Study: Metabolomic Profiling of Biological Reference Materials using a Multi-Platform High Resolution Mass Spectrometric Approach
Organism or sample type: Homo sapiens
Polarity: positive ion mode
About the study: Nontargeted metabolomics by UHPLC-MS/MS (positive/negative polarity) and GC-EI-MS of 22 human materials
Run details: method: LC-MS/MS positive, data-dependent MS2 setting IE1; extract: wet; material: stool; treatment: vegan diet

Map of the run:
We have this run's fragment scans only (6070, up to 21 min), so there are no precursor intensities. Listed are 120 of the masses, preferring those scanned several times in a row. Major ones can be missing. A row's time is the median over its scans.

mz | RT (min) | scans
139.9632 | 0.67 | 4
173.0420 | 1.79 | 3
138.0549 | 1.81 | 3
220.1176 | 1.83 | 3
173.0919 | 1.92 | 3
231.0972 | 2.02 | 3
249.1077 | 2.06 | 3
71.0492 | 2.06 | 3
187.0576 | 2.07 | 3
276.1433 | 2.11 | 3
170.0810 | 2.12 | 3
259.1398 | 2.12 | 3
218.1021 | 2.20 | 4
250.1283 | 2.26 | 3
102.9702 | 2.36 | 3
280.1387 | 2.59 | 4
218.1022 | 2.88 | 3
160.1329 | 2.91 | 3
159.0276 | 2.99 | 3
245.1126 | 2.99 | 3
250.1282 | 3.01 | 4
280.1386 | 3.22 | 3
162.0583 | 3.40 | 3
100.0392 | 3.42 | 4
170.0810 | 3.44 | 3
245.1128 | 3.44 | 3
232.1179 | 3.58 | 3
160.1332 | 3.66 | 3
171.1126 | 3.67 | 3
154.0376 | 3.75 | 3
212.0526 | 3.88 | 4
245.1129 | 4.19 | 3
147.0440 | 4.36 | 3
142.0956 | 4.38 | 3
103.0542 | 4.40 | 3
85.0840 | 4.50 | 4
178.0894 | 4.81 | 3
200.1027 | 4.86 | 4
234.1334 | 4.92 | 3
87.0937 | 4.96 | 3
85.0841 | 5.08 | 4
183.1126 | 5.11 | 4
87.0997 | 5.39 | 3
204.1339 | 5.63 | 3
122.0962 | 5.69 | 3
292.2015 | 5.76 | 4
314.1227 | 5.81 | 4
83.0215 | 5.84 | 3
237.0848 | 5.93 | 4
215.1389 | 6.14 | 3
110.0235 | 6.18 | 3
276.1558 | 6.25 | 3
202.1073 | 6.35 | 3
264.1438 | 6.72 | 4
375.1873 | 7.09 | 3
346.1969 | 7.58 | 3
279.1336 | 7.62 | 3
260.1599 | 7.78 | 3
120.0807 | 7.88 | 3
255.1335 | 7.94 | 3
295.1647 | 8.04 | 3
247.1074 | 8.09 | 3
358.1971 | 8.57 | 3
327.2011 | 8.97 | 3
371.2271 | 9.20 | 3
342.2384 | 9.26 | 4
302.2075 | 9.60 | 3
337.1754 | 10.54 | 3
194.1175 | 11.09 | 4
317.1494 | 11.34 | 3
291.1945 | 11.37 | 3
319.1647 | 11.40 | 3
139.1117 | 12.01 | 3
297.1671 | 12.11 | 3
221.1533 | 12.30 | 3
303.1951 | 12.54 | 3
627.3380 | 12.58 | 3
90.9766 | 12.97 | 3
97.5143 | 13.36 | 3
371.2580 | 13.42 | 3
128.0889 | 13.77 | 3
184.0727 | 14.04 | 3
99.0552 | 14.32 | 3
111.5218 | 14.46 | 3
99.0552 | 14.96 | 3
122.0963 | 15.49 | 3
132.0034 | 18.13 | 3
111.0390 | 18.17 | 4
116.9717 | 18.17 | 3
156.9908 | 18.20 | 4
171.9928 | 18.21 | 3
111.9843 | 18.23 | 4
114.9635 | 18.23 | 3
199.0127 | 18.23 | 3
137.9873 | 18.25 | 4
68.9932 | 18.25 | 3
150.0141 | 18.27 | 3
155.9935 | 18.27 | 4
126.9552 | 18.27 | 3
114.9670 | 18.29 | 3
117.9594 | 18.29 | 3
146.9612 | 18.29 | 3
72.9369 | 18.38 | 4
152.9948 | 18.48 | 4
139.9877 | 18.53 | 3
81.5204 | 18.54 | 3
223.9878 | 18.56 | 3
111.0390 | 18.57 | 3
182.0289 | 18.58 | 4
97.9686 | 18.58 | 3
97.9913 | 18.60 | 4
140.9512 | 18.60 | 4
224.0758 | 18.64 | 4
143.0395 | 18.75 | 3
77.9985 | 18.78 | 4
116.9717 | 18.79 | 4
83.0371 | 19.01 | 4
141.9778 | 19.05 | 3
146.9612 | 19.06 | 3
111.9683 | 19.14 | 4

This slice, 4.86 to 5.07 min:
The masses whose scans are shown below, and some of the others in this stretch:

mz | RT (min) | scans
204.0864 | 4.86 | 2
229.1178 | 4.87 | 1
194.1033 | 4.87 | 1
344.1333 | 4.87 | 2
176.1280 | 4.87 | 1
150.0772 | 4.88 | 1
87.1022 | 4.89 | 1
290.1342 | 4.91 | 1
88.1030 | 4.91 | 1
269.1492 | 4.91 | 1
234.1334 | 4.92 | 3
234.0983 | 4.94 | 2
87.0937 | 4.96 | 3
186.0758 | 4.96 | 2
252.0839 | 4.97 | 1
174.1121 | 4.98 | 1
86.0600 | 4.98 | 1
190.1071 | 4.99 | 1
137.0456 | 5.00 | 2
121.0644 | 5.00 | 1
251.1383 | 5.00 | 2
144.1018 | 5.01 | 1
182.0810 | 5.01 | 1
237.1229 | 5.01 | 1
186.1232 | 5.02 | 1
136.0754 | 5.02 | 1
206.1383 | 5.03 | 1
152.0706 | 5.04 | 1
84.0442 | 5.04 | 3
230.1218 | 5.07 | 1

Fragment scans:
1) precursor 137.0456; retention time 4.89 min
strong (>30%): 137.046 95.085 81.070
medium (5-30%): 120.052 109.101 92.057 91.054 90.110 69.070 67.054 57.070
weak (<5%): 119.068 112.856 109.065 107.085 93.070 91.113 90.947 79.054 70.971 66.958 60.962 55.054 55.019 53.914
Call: C5H5N4O+; most likely C5H4N4O as [M+H]+. No structure assigned. Much of the strong signal is not assigned to this ion.

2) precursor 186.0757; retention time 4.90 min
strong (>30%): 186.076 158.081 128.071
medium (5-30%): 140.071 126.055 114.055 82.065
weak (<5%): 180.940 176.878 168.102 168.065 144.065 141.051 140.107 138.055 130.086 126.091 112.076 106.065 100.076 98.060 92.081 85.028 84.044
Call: The ion is C8H12NO4+.
Peak formulas, by exact mass:
- 82.065 C5H8N+
- 114.055 C5H8NO2+ (C3H4O2 lost)
- 126.055 C6H8NO2+ (C2H4O2 lost)
- 128.071 C6H10NO2+ (C2H2O2 lost)
- 140.071 C7H10NO2+ (CH2O2 lost)
- 158.081 C7H12NO3+ (CO lost)
- 186.076 C8H12NO4+ (precursor)

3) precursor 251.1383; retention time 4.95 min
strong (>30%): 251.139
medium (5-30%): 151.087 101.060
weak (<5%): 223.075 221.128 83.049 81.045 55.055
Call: Ion formula probably C13H19N2O3+. This ion alone may not settle the call.
Peak formulas, by exact mass:
- 55.055 C4H7+
- 81.045 C4H5N2+
- 83.049 C5H7O+
- 101.060 C5H9O2+
- 151.087 C8H11N2O+
- 221.128 C12H17N2O2+ (CH2O lost)
- 251.139 C13H19N2O3+ (precursor)

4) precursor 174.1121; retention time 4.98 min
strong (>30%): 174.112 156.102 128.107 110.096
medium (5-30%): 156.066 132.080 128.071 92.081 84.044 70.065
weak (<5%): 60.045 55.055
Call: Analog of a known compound (CC(O)CNC(C)C(=O)O); mass difference +26.0157, +C2H2. Likely C8H15NO3, observed as [M+H]+. Likely change: C2H2 more (two carbons and a double bond). The link is tentative.
Peak formulas, by exact mass:
- 70.065 C4H8N+
- 84.044 C4H6NO+ (C4H10O2 lost)
- 110.096 C7H12N+ (CH2O2 + H2O lost)
- 128.071 C6H10NO2+ (C2H6O lost)
- 128.107 C7H14NO+ (CH2O2 lost)
- 156.102 C8H14NO2+ (H2O lost)
- 174.112 C8H16NO3+ (precursor)

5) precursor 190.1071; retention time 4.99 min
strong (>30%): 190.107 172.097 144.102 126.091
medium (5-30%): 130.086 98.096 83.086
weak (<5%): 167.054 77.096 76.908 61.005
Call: The ion is C8H16NO4+.
Peak formulas, by exact mass:
- 83.086 C6H11+
- 98.096 C6H12N+ (C2H4O4 lost)
- 126.091 C7H12NO+ (CH2O2 + H2O lost)
- 130.086 C6H12NO2+ (C2H4O2 lost)
- 144.102 C7H14NO2+ (CH2O2 lost)
- 172.097 C8H14NO3+ (H2O lost)
- 190.107 C8H16NO4+ (precursor)

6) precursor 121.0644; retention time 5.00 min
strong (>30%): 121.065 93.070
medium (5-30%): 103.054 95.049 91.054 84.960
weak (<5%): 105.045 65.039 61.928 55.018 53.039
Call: The ion is C8H9O+.
Peak formulas, by exact mass:
- 53.039 C4H5+ (C4H4O lost)
- 55.018 C3H3O+ (C5H6 lost)
- 65.039 C5H5+ (C3H4O lost)
- 91.054 C7H7+ (CH2O lost)
- 93.070 C7H9+ (CO lost)
- 95.049 C6H7O+ (C2H2 lost)
- 103.054 C8H7+ (H2O lost)
- 121.065 C8H9O+ (precursor)

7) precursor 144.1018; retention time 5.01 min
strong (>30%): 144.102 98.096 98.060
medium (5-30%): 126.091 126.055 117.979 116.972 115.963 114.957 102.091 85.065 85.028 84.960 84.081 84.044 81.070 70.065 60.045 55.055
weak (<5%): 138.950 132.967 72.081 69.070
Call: The ion is C7H14NO2+. Likely class: Carboxylic acids and derivatives.
Peak formulas, by exact mass:
- 55.055 C4H7+ (C3H7NO2 lost)
- 60.045 C2H6NO+ (C5H8O lost)
- 69.070 C5H9+ (C2H5NO2 lost)
- 70.065 C4H8N+ (C3H6O2 lost)
- 72.081 C4H10N+ (C3H4O2 lost)
- 81.070 C6H9+ (CH5NO2 lost)
- 84.044 C4H6NO+ (C3H8O lost)
- 84.081 C5H10N+ (C2H4O2 lost)
- 85.028 C4H5O2+ (C3H9N lost)
- 85.065 C5H9O+ (C2H5NO lost)
- 98.060 C5H8NO+ (C2H6O lost)
- 98.096 C6H12N+ (CH2O2 lost)
- 102.091 C5H12NO+ (C2H2O lost)
- 126.091 C7H12NO+ (H2O lost)
- 144.102 C7H14NO2+ (precursor)

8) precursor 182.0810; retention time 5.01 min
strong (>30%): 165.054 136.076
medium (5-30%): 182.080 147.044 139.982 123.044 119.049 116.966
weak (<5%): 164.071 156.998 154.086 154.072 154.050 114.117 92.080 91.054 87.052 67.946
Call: Putatively Tyrosine (C9H11NO3, [M+H]+): NC(Cc1ccc(O)cc1)C(=O)O.
Peak formulas, by exact mass:
- 91.054 C7H7+ (C2H5NO3 lost)
- 119.049 C8H7O+ (CH5NO2 lost)
- 123.044 C7H7O2+ (C2H5NO lost)
- 136.076 C8H10NO+ (CH2O2 lost)
- 147.044 C9H7O2+ (H2O + NH3 lost)
- 165.054 C9H9O3+ (NH3 lost)
- 182.080 C9H12NO3+ (precursor)

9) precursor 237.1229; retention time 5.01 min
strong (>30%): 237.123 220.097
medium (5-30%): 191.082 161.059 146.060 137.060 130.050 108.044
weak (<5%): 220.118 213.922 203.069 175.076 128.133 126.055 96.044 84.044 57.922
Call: The ion is C12H17N2O3+.
Peak formulas, by exact mass:
- 108.044 C6H6NO+
- 130.050 C5H8NO3+
- 137.060 C8H9O2+
- 146.060 C9H8NO+ (C3H9NO2 lost)
- 161.059 C10H9O2+ (C2H8N2O lost)
- 220.097 C12H14NO3+ (NH3 lost)
- 237.123 C12H17N2O3+ (precursor)

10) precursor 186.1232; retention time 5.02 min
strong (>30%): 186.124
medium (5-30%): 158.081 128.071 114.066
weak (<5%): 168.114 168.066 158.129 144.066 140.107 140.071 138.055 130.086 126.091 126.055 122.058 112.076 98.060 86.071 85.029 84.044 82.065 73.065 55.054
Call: The ion is C8H16N3O2+.
Peak formulas, by exact mass:
- 55.054 C4H7+
- 73.065 C4H9O+
- 82.065 C5H8N+
- 84.044 C4H6NO+
- 85.029 C4H5O2+
- 86.071 C3H8N3+
- 98.060 C5H8NO+ (C3H8N2O lost)
- 112.076 C6H10NO+ (C2H6N2O lost)
- 114.066 C4H8N3O+ (C4H8O lost)
- 126.055 C6H8NO2+ (C2H8N2 lost)
- 126.091 C7H12NO+ (CH4N2O lost)
- 128.071 C6H10NO2+ (C2H6N2 lost)
- 130.086 C6H12NO2+ (C2H4N2 lost)
- 140.071 C7H10NO2+ (CH6N2 lost)
- 158.129 C7H16N3O+ (CO lost)
- 168.114 C8H14N3O+ (H2O lost)
- 186.124 C8H16N3O2+ (precursor)

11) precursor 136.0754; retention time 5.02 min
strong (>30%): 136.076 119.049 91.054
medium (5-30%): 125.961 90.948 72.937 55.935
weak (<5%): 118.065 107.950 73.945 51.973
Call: The ion is C8H10NO+. Possibly formed in the source.
Peak formulas, by exact mass:
- 91.054 C7H7+ (CH3NO lost)
- 119.049 C8H7O+ (NH3 lost)
- 136.076 C8H10NO+ (precursor)

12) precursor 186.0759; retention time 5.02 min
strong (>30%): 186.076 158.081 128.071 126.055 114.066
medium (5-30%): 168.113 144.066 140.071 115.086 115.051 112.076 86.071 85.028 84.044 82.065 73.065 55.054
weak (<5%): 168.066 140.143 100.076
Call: The ion is C8H12NO4+.
Peak formulas, by exact mass:
- 55.054 C4H7+
- 73.065 C4H9O+
- 82.065 C5H8N+
- 84.044 C4H6NO+
- 85.028 C4H5O2+
- 112.076 C6H10NO+ (C2H2O3 lost)
- 126.055 C6H8NO2+ (C2H4O2 lost)
- 128.071 C6H10NO2+ (C2H2O2 lost)
- 140.071 C7H10NO2+ (CH2O2 lost)
- 144.066 C6H10NO3+ (C2H2O lost)
- 158.081 C7H12NO3+ (CO lost)
- 168.066 C8H10NO3+ (H2O lost)
- 186.076 C8H12NO4+ (precursor)

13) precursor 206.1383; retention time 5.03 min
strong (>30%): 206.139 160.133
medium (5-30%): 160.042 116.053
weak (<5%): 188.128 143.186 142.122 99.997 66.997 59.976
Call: C9H20NO4+; most likely C9H19NO4 as [M+H]+. No structure assigned. Likely class: Carboxylic acids and derivatives.
Peak formulas, by exact mass:
- 160.133 C8H18NO2+ (CH2O2 lost)
- 188.128 C9H18NO3+ (H2O lost)
- 206.139 C9H20NO4+ (precursor)
Candidates for C9H19NO4 [M+H]+, with the chance of each:
- CCC(C)C(NC(C)C(O)O)C(=O)O, p=19%
- CC(C)CC(NC(C)C(O)O)C(=O)O, p=4%
- not listed, p=77%

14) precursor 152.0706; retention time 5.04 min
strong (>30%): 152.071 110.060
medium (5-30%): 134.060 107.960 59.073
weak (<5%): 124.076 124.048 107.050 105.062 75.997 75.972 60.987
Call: The ion is C8H10NO2+.
Peak formulas, by exact mass:
- 107.050 C7H7O+ (CH3NO lost)
- 110.060 C6H8NO+ (C2H2O lost)
- 124.076 C7H10NO+ (CO lost)
- 134.060 C8H8NO+ (H2O lost)
- 152.071 C8H10NO2+ (precursor)

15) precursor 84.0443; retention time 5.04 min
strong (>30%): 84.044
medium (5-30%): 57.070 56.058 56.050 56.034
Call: C4H6NO+; most likely C4H5NO as [M+H]+. No structure assigned.
Peak formulas, by exact mass:
- 56.050 C3H6N+ (CO lost)
- 84.044 C4H6NO+ (precursor)

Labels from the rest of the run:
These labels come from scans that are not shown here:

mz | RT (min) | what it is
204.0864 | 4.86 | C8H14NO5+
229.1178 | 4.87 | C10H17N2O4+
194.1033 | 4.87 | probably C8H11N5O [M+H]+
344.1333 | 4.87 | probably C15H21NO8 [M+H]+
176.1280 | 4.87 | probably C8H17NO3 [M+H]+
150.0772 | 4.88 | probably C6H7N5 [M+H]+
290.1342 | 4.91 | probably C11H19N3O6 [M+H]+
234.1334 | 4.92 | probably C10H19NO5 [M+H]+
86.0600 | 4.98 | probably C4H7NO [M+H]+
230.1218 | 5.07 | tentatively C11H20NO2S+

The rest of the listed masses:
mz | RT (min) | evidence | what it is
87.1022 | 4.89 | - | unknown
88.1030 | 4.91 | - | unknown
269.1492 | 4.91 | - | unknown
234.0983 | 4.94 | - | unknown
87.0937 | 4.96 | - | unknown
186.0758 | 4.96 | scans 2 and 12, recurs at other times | C8H12NO4+ (perhaps background, or a peak's tail)
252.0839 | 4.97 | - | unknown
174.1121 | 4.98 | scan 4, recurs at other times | probably C8H15NO3 [M+H]+ (perhaps background, or a peak's tail)
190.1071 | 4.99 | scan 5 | C8H16NO4+
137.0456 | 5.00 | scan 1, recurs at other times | probably C5H4N4O [M+H]+ (the spectrum may be mixed) (perhaps background, or a peak's tail)
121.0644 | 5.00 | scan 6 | C8H9O+
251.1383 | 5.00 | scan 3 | tentatively C13H19N2O3+
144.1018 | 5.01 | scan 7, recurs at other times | C7H14NO2+ (perhaps background, or a peak's tail)
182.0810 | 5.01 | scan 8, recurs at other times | putatively Tyrosine, C9H11NO3 [M+H]+ (perhaps background, or a peak's tail)
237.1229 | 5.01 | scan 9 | C12H17N2O3+
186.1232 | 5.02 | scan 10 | C8H16N3O2+
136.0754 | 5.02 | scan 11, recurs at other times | C8H10NO+ (perhaps background, or a peak's tail)
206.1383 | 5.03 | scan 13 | probably C9H19NO4 [M+H]+
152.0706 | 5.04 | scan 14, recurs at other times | C8H10NO2+ (perhaps background, or a peak's tail)
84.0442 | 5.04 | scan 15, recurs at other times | probably C4H5NO [M+H]+ (perhaps background, or a peak's tail)